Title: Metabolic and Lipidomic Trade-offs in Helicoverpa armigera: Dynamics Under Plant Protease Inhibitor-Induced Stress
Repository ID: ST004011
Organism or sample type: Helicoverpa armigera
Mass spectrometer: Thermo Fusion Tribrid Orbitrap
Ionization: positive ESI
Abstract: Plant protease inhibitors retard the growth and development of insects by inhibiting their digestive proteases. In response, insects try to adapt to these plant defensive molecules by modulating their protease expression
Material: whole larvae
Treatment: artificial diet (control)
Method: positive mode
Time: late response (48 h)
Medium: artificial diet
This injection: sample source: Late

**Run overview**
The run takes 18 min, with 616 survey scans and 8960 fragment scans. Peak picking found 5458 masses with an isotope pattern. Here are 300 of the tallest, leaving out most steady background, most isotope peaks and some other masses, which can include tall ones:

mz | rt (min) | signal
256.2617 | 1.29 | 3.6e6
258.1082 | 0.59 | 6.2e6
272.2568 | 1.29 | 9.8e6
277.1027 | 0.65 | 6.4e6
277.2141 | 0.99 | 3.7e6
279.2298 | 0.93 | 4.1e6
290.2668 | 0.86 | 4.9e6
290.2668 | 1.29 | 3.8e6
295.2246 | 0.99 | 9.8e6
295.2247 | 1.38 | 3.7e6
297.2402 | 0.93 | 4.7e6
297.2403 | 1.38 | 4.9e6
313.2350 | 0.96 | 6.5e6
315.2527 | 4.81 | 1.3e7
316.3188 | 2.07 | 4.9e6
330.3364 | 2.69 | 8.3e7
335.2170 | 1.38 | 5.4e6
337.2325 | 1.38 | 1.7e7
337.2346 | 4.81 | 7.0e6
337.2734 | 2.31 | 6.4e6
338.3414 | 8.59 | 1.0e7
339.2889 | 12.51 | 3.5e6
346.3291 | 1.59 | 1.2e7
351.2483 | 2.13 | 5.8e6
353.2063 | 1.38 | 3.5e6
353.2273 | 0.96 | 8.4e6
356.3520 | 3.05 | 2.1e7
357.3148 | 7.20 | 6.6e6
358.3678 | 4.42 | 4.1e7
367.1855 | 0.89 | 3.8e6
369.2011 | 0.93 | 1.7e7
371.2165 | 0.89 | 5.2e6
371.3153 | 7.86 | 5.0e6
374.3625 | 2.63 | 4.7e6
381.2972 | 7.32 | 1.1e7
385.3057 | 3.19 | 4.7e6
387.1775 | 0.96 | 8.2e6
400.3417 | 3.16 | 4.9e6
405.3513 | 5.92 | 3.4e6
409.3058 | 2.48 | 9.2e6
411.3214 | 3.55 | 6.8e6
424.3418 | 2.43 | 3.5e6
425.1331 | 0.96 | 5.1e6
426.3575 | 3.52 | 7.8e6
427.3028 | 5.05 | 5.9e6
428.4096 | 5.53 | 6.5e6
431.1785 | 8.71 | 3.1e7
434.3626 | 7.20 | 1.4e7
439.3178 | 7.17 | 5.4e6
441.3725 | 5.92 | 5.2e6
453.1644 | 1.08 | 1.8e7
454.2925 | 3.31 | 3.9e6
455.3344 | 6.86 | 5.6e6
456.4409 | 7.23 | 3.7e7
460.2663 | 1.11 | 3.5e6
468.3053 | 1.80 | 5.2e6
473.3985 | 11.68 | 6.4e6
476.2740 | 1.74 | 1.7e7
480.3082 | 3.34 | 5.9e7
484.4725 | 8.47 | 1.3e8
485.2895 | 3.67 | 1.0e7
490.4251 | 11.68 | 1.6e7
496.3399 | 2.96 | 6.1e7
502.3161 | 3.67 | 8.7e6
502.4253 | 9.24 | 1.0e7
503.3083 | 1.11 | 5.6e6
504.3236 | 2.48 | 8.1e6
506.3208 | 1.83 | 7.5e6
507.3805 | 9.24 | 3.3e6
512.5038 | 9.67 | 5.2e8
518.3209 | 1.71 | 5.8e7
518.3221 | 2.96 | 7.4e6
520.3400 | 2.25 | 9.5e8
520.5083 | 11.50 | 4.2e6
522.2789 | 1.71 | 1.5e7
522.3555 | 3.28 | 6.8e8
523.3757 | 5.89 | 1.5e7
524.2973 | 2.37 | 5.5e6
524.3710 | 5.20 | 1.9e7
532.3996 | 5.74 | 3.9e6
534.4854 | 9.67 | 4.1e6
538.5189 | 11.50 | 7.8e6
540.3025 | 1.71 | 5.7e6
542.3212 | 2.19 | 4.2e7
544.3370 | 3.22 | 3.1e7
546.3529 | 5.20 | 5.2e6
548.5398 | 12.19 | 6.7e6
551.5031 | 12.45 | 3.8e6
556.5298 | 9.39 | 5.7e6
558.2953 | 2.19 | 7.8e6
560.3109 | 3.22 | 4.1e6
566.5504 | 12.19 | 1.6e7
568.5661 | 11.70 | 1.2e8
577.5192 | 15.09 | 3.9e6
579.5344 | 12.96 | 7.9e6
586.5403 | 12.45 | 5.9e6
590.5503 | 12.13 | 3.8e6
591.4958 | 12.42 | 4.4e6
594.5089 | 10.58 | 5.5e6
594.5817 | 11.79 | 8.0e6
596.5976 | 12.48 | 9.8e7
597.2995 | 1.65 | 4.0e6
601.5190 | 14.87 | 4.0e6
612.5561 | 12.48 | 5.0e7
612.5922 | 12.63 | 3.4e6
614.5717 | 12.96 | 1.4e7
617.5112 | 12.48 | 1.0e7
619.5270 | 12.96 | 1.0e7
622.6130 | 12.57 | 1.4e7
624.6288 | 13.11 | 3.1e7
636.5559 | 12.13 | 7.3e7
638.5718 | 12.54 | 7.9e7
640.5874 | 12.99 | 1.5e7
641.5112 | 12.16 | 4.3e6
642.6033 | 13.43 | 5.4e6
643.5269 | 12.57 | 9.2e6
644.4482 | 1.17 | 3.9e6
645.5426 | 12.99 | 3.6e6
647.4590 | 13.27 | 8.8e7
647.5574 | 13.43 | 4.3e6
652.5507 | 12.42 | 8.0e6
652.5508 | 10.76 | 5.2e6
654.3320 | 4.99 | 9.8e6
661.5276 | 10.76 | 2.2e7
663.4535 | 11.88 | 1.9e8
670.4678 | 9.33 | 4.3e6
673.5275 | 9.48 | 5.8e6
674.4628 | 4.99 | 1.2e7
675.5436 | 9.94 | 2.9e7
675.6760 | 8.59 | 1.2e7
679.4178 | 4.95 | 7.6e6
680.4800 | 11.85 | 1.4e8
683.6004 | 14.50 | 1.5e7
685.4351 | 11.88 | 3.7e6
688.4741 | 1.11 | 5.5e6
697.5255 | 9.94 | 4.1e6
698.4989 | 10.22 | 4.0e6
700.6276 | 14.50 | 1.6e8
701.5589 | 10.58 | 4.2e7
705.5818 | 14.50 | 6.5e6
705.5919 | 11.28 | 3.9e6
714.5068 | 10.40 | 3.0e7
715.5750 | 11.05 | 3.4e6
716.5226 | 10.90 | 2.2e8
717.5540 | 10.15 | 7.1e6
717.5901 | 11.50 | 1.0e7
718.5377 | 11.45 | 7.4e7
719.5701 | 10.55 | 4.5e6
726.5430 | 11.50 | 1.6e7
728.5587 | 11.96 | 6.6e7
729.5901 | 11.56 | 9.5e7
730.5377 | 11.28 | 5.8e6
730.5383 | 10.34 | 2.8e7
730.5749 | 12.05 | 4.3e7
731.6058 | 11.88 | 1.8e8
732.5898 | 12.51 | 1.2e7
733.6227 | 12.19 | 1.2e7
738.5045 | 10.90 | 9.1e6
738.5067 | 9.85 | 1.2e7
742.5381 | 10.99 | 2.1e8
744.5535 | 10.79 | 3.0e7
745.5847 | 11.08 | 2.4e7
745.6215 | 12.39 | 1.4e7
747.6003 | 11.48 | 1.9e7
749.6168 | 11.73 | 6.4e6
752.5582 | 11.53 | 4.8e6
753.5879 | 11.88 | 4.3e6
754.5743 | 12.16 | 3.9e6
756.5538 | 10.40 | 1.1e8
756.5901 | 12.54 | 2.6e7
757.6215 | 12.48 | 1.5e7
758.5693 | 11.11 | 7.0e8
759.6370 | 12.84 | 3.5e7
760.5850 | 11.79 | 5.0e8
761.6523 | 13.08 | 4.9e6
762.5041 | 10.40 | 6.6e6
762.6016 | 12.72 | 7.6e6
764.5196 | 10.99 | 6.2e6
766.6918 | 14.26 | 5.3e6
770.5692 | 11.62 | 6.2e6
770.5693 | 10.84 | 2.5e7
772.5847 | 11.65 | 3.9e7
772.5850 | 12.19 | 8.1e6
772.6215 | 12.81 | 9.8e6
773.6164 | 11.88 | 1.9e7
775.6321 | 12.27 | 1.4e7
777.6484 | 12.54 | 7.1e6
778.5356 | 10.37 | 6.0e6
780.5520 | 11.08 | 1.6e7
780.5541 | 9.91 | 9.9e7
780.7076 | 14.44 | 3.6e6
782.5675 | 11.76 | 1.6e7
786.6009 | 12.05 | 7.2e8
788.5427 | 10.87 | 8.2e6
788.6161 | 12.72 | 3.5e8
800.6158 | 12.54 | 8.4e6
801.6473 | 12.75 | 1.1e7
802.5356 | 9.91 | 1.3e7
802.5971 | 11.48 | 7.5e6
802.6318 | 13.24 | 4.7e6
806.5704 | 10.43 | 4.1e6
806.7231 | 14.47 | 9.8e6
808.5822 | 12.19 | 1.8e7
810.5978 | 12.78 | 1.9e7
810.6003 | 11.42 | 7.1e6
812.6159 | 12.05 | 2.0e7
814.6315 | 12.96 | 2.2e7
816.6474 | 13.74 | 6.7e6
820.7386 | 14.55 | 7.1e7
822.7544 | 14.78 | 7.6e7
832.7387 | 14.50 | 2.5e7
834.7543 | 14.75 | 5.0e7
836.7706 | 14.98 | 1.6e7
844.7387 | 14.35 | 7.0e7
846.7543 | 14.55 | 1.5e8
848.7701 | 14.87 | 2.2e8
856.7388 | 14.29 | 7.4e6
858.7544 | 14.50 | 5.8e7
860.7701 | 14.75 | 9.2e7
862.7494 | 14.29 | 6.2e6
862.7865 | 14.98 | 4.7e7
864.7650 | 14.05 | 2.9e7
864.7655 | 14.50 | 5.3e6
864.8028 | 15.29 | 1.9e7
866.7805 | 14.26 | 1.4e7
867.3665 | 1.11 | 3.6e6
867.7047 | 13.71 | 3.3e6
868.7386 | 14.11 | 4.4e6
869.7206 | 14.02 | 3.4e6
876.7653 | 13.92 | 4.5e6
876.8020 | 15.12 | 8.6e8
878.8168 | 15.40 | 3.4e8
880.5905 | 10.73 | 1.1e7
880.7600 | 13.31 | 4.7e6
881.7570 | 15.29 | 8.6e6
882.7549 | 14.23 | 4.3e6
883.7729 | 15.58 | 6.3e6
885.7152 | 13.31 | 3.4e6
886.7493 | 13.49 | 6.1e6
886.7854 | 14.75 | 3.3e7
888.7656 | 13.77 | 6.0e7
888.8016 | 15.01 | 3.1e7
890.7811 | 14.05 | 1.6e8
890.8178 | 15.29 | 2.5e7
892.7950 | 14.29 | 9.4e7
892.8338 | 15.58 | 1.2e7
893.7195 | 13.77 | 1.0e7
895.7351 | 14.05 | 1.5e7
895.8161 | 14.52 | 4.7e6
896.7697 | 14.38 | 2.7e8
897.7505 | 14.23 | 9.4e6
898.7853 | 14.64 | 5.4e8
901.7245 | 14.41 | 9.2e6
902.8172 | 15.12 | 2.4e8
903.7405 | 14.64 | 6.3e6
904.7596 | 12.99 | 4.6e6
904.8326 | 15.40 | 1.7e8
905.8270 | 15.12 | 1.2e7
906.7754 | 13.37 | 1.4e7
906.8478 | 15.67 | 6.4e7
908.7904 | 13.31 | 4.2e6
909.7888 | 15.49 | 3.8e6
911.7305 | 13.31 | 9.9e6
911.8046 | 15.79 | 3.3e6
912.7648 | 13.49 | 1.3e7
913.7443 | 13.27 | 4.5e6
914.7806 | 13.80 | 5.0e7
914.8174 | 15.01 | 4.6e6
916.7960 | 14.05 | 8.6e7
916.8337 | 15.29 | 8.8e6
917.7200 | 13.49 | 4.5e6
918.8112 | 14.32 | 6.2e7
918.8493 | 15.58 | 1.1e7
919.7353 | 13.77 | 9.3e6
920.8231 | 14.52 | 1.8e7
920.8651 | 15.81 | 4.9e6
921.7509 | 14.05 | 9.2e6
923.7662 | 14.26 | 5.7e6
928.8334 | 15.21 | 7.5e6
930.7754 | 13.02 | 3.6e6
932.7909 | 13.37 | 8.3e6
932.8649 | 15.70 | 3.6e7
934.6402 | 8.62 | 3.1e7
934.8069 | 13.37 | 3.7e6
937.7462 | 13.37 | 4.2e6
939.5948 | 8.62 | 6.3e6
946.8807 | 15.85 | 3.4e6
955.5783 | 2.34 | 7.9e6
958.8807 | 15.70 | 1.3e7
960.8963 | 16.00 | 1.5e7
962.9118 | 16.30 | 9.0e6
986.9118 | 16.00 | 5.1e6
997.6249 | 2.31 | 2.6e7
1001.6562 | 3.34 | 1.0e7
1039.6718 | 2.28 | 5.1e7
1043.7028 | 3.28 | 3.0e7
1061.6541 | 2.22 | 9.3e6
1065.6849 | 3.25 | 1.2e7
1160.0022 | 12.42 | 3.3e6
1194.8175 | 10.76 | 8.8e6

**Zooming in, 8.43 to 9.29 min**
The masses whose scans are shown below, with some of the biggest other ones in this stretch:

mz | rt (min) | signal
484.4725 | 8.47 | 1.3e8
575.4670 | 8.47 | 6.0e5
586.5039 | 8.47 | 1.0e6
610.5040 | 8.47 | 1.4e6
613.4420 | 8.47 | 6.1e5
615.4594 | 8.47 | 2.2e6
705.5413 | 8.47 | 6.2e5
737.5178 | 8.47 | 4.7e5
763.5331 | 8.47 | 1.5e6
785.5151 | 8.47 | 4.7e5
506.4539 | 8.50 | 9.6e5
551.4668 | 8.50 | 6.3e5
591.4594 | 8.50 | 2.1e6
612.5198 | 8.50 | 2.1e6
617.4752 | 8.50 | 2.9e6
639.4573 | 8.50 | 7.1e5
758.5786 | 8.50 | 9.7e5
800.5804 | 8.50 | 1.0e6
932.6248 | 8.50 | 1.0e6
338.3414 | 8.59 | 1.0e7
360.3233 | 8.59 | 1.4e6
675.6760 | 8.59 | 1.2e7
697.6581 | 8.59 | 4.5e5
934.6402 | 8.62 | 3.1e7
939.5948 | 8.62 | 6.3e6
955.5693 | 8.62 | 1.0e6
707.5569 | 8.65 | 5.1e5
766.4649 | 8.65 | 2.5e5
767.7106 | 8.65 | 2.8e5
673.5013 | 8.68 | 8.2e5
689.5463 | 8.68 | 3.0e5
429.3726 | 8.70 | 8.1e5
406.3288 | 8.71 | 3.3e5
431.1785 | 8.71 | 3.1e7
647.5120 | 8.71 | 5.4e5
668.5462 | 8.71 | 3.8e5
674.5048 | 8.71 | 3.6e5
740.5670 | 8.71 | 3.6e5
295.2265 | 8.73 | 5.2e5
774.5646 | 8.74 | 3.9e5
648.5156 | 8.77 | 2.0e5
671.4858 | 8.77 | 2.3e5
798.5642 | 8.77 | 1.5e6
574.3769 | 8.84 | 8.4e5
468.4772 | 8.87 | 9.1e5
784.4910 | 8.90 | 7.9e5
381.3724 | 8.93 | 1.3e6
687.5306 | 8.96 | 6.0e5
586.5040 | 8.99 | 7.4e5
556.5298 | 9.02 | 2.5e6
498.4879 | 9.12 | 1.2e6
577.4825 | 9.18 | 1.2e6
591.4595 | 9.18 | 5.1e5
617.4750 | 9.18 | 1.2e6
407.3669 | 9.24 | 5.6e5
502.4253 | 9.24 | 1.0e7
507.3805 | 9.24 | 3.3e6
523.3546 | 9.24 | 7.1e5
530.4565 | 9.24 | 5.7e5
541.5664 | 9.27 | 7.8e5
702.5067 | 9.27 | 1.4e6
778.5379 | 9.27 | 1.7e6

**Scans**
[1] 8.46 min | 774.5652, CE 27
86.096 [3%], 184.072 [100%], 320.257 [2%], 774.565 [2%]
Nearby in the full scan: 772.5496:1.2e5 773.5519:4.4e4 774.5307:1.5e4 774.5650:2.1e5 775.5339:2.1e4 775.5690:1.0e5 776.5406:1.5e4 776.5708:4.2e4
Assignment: Ion C42H81NO9P+, likely [M+H]+ of C42H80NO9P; structure open. Class: Glycerophospholipids.
Peak formulas, by exact mass:
774.565 = precursor
184.072 = C5H15NO4P+

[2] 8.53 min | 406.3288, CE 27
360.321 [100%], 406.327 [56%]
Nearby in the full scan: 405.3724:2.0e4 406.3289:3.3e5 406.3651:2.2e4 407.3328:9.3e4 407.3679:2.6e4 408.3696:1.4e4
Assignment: Ion formula probably C23H45NNaO3+.
Candidates for C23H45NO3 [M+Na]+, with the chance of each:
0.26 Serinolamide A, CCCCCCCCCCCCCC=CCCC(=O)N(C)C(CO)COC
0.03 11-(dodecanoylamino)undecanoic acid, CCCCCCCCCCCC(=O)NCCCCCCCCCCC(=O)O
0.71 none of these
Peak formulas, by exact mass:
406.327 = precursor
360.321 = C22H43NNaO+ loss of CH2O2

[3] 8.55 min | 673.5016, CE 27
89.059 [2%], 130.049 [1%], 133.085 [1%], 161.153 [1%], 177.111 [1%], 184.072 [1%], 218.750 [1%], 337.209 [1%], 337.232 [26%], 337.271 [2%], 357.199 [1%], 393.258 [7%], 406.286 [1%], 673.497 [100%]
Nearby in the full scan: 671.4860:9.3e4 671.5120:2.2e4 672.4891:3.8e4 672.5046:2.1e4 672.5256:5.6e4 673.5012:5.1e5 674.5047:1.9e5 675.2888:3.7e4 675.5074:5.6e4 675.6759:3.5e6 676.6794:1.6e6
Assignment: Ion C39H70NaO7+, likely [M+Na]+ of C39H70O7; structure open.
Peak formulas, by exact mass:
673.497 = precursor
393.258 = C21H38NaO5+
337.232 = C18H34NaO4+

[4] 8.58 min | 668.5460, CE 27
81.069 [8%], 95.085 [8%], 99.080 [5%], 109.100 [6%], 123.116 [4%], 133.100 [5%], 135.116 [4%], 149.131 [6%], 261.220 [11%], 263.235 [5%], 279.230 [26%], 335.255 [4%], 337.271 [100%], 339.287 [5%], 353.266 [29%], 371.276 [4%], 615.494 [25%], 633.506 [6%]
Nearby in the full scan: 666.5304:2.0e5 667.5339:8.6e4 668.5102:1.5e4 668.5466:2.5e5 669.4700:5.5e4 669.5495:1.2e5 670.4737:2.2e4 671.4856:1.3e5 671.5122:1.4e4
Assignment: Appears at about the same time as scan 3, and the two masses fit one molecule, C39H70O7, as [M+Na]+ there and [M+NH4]+ here. The ion is then C39H74NO7+.
Peak formulas, by exact mass:
633.506 = C39H69O6+ loss of H2O + NH3
615.494 = C39H67O5+ loss of 2 H2O + NH3
371.276 = C21H39O5+
353.266 = C21H37O4+
339.287 = C21H39O3+
337.271 = C21H37O3+
279.230 = C18H31O2+
263.235 = C18H31O+
261.220 = C18H29O+
149.131 = C11H17+
133.100 = C10H13+
123.116 = C9H15+
109.100 = C8H13+
99.080 = C6H11O+
95.085 = C7H11+
81.069 = C6H9+

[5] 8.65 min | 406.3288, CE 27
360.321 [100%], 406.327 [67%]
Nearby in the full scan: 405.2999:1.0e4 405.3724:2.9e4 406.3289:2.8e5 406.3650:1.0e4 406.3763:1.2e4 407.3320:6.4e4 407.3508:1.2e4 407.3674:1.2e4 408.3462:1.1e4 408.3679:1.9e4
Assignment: Ion formula probably C23H45NNaO3+.
Candidates for C23H45NO3 [M+Na]+, with the chance of each:
0.17 Serinolamide A, CCCCCCCCCCCCCC=CCCC(=O)N(C)C(CO)COC
0.03 11-(dodecanoylamino)undecanoic acid, CCCCCCCCCCCC(=O)NCCCCCCCCCCC(=O)O
0.80 none of these
Peak formulas, by exact mass:
406.327 = precursor
360.321 = C22H43NNaO+ loss of CH2O2

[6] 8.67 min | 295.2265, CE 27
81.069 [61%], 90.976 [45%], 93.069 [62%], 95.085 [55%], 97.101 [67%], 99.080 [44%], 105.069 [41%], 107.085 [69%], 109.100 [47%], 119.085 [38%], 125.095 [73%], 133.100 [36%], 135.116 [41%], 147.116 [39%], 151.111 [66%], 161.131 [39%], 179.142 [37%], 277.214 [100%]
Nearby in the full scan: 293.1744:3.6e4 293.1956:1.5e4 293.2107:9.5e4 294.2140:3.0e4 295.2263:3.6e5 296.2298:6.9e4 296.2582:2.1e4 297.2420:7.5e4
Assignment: Ion formula C18H31O3+; adduct and structure open.
Peak formulas, by exact mass:
277.214 = C18H29O2+ loss of H2O
179.142 = C12H19O+
161.131 = C12H17+
151.111 = C10H15O+
147.116 = C11H15+
135.116 = C10H15+
133.100 = C10H13+
125.095 = C8H13O+
119.085 = C9H11+
109.100 = C8H13+
107.085 = C8H11+
105.069 = C8H9+
99.080 = C6H11O+
97.101 = C7H13+
95.085 = C7H11+
93.069 = C7H9+
81.069 = C6H9+

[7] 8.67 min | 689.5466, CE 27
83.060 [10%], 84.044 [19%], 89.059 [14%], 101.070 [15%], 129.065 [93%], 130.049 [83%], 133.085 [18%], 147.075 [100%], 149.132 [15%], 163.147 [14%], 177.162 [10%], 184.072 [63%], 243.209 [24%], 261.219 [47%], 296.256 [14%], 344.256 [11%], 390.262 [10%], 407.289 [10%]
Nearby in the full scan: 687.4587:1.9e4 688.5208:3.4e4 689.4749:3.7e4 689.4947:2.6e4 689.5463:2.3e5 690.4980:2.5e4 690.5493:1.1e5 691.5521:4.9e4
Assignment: Fragments with one fitting formula: 163.147 C12H19+, 149.132 C11H17+, 147.075 C5H11N2O3+, 130.049 C5H8NO3+, 129.065 C5H9N2O2+, 101.070 C4H9N2O+, 89.059 C4H9O2+, 84.044 C4H6NO+, 83.060 C4H7N2+. Possible markers: 84.044 (glutamate or glutamine fragment). No formula scored well. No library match.

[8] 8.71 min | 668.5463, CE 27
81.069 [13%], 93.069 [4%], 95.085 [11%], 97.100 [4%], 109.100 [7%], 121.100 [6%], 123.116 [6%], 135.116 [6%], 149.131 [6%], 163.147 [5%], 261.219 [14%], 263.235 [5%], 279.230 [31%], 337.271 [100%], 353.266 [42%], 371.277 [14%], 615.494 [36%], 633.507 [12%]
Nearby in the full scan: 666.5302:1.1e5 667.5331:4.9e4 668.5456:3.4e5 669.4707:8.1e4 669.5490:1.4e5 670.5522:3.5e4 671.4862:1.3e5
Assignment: Elutes with scan 3, and the two masses fit one molecule, C39H70O7, as [M+Na]+ there and [M+NH4]+ here. The ion is then C39H74NO7+.
Peak formulas, by exact mass:
633.507 = C39H69O6+ loss of H2O + NH3
615.494 = C39H67O5+ loss of 2 H2O + NH3
371.277 = C21H39O5+
353.266 = C21H37O4+
337.271 = C21H37O3+
279.230 = C18H31O2+
263.235 = C18H31O+
261.219 = C18H29O+
163.147 = C12H19+
149.131 = C11H17+
135.116 = C10H15+
123.116 = C9H15+
121.100 = C9H13+
109.100 = C8H13+
97.100 = C7H13+
95.085 = C7H11+
93.069 = C7H9+
81.069 = C6H9+

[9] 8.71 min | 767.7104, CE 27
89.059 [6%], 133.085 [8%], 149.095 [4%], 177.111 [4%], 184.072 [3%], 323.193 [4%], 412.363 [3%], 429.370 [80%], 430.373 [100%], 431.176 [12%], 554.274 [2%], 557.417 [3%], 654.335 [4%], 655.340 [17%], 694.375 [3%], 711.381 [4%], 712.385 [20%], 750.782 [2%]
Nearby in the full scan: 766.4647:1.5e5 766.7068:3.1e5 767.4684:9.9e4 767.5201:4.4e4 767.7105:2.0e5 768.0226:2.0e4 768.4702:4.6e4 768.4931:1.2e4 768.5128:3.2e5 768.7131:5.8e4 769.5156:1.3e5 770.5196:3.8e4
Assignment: Fragments with one fitting formula: 133.085 C6H13O3+, 89.059 C4H9O2+. No formula scored well. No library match.

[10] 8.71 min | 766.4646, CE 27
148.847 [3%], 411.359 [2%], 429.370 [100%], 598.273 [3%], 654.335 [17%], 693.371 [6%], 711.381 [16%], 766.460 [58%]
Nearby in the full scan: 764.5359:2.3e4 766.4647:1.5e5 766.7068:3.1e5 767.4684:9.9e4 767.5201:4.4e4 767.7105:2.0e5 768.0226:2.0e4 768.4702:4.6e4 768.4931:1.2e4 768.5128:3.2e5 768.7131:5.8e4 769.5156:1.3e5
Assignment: [M+H]+ of C44H59N7O5; a weak lead is Iscotrizinol, CCCCC(CC)COC(=O)c1ccc(Nc2nc(Nc3ccc(C(=O)NC(C)(C)C)cc3)nc(Nc3ccc(C(=O)OCC(CC)CCCC)cc3)n2)cc1 or something close to it. The spectrum may be mixed.
Candidates for C44H59N7O5 [M+H]+, with the chance of each:
0.34 Iscotrizinol, CCCCC(CC)COC(=O)c1ccc(Nc2nc(Nc3ccc(C(=O)NC(C)(C)C)cc3)nc(Nc3ccc(C(=O)OCC(CC)CCCC)cc3)n2)cc1
0.66 none of these
Peak formulas, by exact mass:
766.460 = precursor
693.371 = C40H49N6O5+ loss of C4H11N
654.335 = C36H44N7O5+

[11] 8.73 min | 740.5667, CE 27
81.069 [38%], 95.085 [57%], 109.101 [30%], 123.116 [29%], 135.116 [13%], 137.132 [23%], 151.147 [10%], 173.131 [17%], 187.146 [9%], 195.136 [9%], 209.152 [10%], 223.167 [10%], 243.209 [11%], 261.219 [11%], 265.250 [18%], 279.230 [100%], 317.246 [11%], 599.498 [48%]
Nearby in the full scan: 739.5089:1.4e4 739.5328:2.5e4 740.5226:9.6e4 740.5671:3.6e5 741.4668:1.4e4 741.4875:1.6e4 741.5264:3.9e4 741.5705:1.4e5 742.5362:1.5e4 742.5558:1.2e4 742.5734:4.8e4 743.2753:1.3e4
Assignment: Ranked ion formulas (unconfirmed): C42H78NO9+, score 0.90. The first would be C42H77NO9 as [M+H]+. If C42H78NO9+: fragment formulas: 599.498 C39H67O4+, 317.246 C21H33O2+, 279.230 C18H31O2+, 265.250 C18H33O+, 261.219 C18H29O+, 243.209 C18H27+, 223.167 C14H23O2+, 209.152 C13H21O2+, 195.136 C12H19O2+, 187.146 C14H19+, 173.131 C13H17+, 151.147 C11H19+, 137.132 C10H17+, 135.116 C10H15+, 123.116 C9H15+, 109.101 C8H13+, 95.085 C7H11+, 81.069 C6H9+. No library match.

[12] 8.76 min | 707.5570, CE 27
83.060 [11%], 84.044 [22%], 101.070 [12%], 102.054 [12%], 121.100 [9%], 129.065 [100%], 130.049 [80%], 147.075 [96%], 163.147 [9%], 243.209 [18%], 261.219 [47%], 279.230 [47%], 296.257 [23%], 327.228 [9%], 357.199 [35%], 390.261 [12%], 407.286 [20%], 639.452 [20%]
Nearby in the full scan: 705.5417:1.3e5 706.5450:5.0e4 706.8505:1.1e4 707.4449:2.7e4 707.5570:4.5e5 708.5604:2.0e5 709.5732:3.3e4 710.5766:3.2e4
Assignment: Ion formula probably C41H75N2O7+.
Peak formulas, by exact mass:
407.286 = C23H39N2O4+
390.261 = C23H36NO4+
357.199 = C17H29N2O6+
296.257 = C18H34NO2+
279.230 = C18H31O2+
261.219 = C18H29O+
243.209 = C18H27+
163.147 = C12H19+
147.075 = C5H11N2O3+
130.049 = C5H8NO3+
129.065 = C5H9N2O2+
121.100 = C9H13+
102.054 = C4H8NO2+
101.070 = C4H9N2O+
84.044 = C4H6NO+
83.060 = C4H7N2+

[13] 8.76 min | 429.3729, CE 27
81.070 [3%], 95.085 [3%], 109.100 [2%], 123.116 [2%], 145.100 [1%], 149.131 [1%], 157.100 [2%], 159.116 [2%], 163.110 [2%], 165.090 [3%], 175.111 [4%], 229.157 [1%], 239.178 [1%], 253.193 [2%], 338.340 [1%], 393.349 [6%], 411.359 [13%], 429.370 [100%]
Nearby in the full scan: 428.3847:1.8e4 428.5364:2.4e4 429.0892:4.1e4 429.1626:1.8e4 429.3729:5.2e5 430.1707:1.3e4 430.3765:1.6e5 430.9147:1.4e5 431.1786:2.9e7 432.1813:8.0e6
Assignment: Ion formula C29H49O2+; adduct and structure open. Class: Steroids and steroid derivatives.
Peak formulas, by exact mass:
429.370 = precursor
411.359 = C29H47O+ loss of H2O
393.349 = C29H45+ loss of 2 H2O
229.157 = C16H21O+
175.111 = C12H15O+
165.090 = C10H13O2+
163.110 = C11H15O+
159.116 = C12H15+
157.100 = C12H13+
149.131 = C11H17+
145.100 = C11H13+
123.116 = C9H15+
109.100 = C8H13+
95.085 = C7H11+
81.070 = C6H9+

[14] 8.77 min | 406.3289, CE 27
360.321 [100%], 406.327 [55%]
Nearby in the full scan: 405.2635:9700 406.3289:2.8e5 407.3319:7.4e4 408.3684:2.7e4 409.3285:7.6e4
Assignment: Ion formula probably C23H45NNaO3+.
Peak formulas, by exact mass:
406.327 = precursor
360.321 = C22H43NNaO+ loss of CH2O2

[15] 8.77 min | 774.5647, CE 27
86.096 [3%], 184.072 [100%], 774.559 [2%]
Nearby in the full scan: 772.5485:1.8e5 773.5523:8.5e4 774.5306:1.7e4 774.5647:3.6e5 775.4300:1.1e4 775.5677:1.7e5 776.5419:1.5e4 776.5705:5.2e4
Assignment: Ion C42H81NO9P+, likely [M+H]+ of C42H80NO9P; structure open. Class: Glycerophospholipids.
Peak formulas, by exact mass:
774.559 = precursor
184.072 = C5H15NO4P+

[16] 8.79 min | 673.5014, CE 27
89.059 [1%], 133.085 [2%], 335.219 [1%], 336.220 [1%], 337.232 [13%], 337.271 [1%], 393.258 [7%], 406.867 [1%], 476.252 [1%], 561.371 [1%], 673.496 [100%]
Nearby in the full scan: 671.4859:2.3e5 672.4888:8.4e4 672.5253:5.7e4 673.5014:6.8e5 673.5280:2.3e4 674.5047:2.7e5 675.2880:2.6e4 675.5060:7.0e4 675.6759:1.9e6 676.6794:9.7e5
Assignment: Ion C39H70NaO7+, likely [M+Na]+ of C39H70O7; structure open.
Peak formulas, by exact mass:
673.496 = precursor
561.371 = C31H54NaO7+
393.258 = C21H38NaO5+
337.232 = C18H34NaO4+
335.219 = C20H31O4+

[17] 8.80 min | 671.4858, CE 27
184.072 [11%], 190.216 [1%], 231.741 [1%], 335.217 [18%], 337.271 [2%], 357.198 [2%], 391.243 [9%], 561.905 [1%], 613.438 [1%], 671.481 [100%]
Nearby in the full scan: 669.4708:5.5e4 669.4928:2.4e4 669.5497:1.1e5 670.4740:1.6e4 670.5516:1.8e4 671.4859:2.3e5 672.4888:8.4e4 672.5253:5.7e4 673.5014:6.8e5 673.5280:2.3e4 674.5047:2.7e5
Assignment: Ranked ion formulas (unconfirmed): C39H68NaO7+, score 0.33. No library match.

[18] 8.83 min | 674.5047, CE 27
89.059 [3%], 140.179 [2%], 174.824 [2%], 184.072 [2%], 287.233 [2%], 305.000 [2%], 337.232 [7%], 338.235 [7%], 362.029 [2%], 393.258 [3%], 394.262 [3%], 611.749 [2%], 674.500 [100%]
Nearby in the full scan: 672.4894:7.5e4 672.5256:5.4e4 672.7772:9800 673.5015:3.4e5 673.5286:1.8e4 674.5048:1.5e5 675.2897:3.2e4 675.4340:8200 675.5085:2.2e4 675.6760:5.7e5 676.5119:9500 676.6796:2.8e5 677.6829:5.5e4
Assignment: Ion formula probably C39H70NaO7+. What was isolated is the M+1 isotope of that ion.

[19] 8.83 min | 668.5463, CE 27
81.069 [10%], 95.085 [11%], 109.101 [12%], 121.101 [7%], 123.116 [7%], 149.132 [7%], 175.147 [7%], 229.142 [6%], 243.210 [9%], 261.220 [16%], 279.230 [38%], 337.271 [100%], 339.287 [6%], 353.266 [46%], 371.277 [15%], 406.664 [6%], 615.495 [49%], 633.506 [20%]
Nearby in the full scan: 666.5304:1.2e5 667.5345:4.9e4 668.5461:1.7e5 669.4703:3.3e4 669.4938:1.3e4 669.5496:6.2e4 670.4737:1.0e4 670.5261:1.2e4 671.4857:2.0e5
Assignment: This mass peaks at the same time as that of scan 3, and the two masses fit one molecule, C39H70O7, as [M+Na]+ there and [M+NH4]+ here. The ion is then C39H74NO7+.
Peak formulas, by exact mass:
633.506 = C39H69O6+ loss of H2O + NH3
615.495 = C39H67O5+ loss of 2 H2O + NH3
371.277 = C21H39O5+
353.266 = C21H37O4+
339.287 = C21H39O3+
337.271 = C21H37O3+
279.230 = C18H31O2+
261.220 = C18H29O+
243.210 = C18H27+
229.142 = C12H21O4+
175.147 = C13H19+
149.132 = C11H17+
123.116 = C9H15+
121.101 = C9H13+
109.101 = C8H13+
95.085 = C7H11+
81.069 = C6H9+

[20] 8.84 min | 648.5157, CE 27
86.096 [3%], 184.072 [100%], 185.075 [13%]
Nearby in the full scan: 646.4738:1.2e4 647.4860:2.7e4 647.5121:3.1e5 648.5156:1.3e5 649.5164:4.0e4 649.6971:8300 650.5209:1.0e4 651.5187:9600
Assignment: [M+H]+ of SM 30:1;O2, C35H71N2O6P. What was isolated is the M+1 isotope of that ion.

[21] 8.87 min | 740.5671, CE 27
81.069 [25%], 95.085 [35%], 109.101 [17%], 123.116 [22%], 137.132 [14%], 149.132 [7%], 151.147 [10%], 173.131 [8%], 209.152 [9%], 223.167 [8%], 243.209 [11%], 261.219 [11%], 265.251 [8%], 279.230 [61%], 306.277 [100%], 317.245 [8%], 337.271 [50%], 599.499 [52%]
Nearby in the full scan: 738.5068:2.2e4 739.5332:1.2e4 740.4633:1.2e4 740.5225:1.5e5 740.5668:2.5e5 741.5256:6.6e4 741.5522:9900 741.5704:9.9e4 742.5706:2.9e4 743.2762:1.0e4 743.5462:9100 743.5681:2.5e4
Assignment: Ranked ion formulas (unconfirmed): C42H78NO9+, score 0.90. If C42H78NO9+: assigned product ions: 599.499 C39H67O4+, 337.271 C21H37O3+, 317.245 C21H33O2+, 306.277 C20H36NO+, 279.230 C18H31O2+, 265.251 C18H33O+, 261.219 C18H29O+, 243.209 C18H27+, 223.167 C14H23O2+, 209.152 C13H21O2+, 173.131 C13H17+, 151.147 C11H19+, 149.132 C11H17+, 137.132 C10H17+, 123.116 C9H15+, 109.101 C8H13+, 95.085 C7H11+, 81.069 C6H9+. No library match.

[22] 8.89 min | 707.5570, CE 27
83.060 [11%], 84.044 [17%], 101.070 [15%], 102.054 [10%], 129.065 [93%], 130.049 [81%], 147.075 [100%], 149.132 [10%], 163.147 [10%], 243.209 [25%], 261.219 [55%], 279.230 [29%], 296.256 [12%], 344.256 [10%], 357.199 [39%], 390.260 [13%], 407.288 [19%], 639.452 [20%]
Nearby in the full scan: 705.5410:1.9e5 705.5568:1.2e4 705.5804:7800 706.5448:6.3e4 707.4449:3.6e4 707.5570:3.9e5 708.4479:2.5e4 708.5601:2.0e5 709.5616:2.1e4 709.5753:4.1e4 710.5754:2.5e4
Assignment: Ion formula probably C41H75N2O7+.
Peak formulas, by exact mass:
407.288 = C23H39N2O4+
390.260 = C23H36NO4+
357.199 = C17H29N2O6+
344.256 = C22H34NO2+
296.256 = C18H34NO2+
279.230 = C18H31O2+
261.219 = C18H29O+
243.209 = C18H27+
163.147 = C12H19+
149.132 = C11H17+
147.075 = C5H11N2O3+
130.049 = C5H8NO3+
129.065 = C5H9N2O2+
102.054 = C4H8NO2+
101.070 = C4H9N2O+
84.044 = C4H6NO+
83.060 = C4H7N2+

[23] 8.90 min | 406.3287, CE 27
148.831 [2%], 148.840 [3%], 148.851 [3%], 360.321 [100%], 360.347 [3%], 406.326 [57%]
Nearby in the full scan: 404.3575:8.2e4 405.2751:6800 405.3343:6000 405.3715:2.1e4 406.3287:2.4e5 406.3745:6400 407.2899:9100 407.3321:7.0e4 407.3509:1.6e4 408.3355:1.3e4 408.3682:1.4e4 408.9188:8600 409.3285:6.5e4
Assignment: Ion formula C23H45NNaO3+; adduct and structure open. A better scan would help confirm this.
Candidates for C23H45NO3 [M+Na]+, with the chance of each:
0.21 Serinolamide A, CCCCCCCCCCCCCC=CCCC(=O)N(C)C(CO)COC
0.79 none of these
Peak formulas, by exact mass:
406.326 = precursor
360.321 = C22H43NNaO+ loss of CH2O2

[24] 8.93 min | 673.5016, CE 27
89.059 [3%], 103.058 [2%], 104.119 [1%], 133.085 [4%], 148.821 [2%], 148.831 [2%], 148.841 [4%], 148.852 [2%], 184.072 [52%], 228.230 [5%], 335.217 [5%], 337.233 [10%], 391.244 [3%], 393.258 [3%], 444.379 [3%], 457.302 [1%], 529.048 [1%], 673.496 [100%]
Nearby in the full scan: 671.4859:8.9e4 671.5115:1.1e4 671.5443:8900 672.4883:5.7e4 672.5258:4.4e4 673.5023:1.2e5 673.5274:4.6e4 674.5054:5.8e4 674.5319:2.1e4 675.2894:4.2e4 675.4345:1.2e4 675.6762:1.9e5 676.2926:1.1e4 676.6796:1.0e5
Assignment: Fragments with one fitting formula: 133.085 C6H13O3+, 89.059 C4H9O2+. Ranked ion formulas (unconfirmed): C39H70NaO7+, score 0.26. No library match.

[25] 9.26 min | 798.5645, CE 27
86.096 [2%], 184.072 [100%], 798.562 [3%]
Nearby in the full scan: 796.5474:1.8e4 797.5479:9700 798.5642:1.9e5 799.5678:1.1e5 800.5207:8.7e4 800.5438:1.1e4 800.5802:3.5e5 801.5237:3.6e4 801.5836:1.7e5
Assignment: [M+H]+ of PC 36:4;O, C44H80NO9P.
Peak formulas, by exact mass:
798.562 = precursor
184.072 = C5H15NO4P+

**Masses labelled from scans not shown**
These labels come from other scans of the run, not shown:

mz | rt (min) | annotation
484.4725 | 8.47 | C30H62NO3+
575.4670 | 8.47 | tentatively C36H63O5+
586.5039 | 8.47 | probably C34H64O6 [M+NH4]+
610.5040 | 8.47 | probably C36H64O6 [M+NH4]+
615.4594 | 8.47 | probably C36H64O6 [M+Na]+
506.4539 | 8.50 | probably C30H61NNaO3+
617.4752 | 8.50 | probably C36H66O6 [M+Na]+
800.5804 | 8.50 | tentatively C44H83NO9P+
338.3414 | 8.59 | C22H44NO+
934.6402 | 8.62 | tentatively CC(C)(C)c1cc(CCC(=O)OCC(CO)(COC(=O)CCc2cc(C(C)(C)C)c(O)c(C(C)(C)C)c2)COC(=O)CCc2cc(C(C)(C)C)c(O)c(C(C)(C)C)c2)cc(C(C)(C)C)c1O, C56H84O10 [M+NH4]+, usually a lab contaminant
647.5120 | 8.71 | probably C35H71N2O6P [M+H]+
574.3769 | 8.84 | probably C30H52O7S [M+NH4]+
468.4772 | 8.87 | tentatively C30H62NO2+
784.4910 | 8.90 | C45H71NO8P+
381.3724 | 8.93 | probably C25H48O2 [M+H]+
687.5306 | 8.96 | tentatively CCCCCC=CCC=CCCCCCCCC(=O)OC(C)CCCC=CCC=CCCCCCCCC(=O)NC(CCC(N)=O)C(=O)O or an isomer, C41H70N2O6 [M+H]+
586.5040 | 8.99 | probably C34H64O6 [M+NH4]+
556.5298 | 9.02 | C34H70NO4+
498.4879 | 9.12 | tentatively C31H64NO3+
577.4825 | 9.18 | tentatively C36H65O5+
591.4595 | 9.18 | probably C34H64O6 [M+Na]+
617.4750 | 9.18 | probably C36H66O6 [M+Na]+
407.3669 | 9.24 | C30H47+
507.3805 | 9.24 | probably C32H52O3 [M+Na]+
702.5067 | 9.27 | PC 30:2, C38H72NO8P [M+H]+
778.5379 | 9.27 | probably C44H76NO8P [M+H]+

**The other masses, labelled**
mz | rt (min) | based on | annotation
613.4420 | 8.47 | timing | probably [M+2Na-H]+ of the molecule that gives 586.5039 (C34H64O6)
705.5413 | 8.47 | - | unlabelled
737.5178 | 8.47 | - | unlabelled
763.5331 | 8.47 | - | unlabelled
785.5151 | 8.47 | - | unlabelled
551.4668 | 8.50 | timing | probably [M+H-H2O]+ of the molecule that gives 586.5039 (C34H64O6)
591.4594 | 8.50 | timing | probably [M+Na]+ of the molecule that gives 586.5039 (C34H64O6)
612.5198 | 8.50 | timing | probably [M+NH4]+ of the molecule that gives 617.4752 (C36H66O6)
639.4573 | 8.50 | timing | probably [M+2Na-H]+ of the molecule that gives 617.4752 (C36H66O6)
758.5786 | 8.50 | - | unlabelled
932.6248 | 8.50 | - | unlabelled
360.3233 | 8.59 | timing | probably [M+Na]+ of the molecule that gives 338.3414 (C22H43NO)
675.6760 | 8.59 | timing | probably [2M+H]+ of the molecule that gives 338.3414 (C22H43NO)
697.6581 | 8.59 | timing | probably [2M+Na]+ of the molecule that gives 338.3414 (C22H43NO)
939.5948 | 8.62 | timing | probably [M+Na]+ of the molecule that gives 934.6402 (C56H84O10), usually a lab contaminant
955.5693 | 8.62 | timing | probably [M+K]+ of the molecule that gives 934.6402 (C56H84O10), usually a lab contaminant
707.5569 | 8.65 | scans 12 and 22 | tentatively C41H75N2O7+
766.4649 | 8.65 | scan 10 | tentatively Iscotrizinol or an isomer, C44H59N7O5 [M+H]+ (the spectrum may be mixed), usually a lab contaminant
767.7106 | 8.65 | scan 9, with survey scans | probably an isotope peak of 766.7072
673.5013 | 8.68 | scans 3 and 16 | probably C39H70O7 [M+Na]+
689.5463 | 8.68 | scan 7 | unlabelled
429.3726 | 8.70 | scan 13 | C29H49O2+
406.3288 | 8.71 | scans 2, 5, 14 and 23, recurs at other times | tentatively C23H45NNaO3+ (perhaps background, or a peak's tail)
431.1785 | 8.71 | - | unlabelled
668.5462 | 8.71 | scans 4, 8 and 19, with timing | probably [M+NH4]+ of the molecule that gives 673.5013 (C39H70O7)
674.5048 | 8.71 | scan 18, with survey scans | probably an isotope peak of 673.5013
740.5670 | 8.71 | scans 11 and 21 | unlabelled
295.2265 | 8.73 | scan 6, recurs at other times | C18H31O3+ (perhaps background, or a peak's tail)
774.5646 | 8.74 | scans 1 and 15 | probably C42H80NO9P [M+H]+
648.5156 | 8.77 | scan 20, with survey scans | probably an isotope peak of 647.5120
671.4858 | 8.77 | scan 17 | unlabelled
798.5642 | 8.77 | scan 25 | PC 36:4;O, C44H80NO9P [M+H]+
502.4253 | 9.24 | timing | probably [M+NH4]+ of the molecule that gives 507.3805 (C32H52O3)
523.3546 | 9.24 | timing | probably [M+K]+ of the molecule that gives 507.3805 (C32H52O3)
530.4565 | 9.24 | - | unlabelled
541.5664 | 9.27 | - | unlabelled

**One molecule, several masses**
- At 8.47 min, 4 masses probably come from one molecule, C34H64O6: 586.5039 [M+NH4]+, 591.4594 [M+Na]+, 551.4668 [M+H-H2O]+ and 613.4420 [M+2Na-H]+.
- At 8.50 min, 3 masses probably come from one molecule, C36H66O6: 617.4752 [M+Na]+, 612.5198 [M+NH4]+ and 639.4573 [M+2Na-H]+.
- At 8.59 min, 4 masses probably come from one molecule, C22H43NO: 338.3414 [M+H]+, 360.3233 [M+Na]+, 675.6760 [2M+H]+ and 697.6581 [2M+Na]+.
- At 8.62 min, 3 masses probably come from one molecule, tentatively CC(C)(C)c1cc(CCC(=O)OCC(CO)(COC(=O)CCc2cc(C(C)(C)C)c(O)c(C(C)(C)C)c2)COC(=O)CCc2cc(C(C)(C)C)c(O)c(C(C)(C)C)c2)cc(C(C)(C)C)c1O (C56H84O10), usually a lab contaminant: 934.6402 [M+NH4]+, 939.5948 [M+Na]+ and 955.5693 [M+K]+.
- At 8.68 min, 2 masses probably come from one molecule, C39H70O7: 673.5013 [M+Na]+ and 668.5462 [M+NH4]+.
- At 9.24 min, 3 masses probably come from one molecule, C32H52O3: 507.3805 [M+Na]+, 502.4253 [M+NH4]+ and 523.3546 [M+K]+.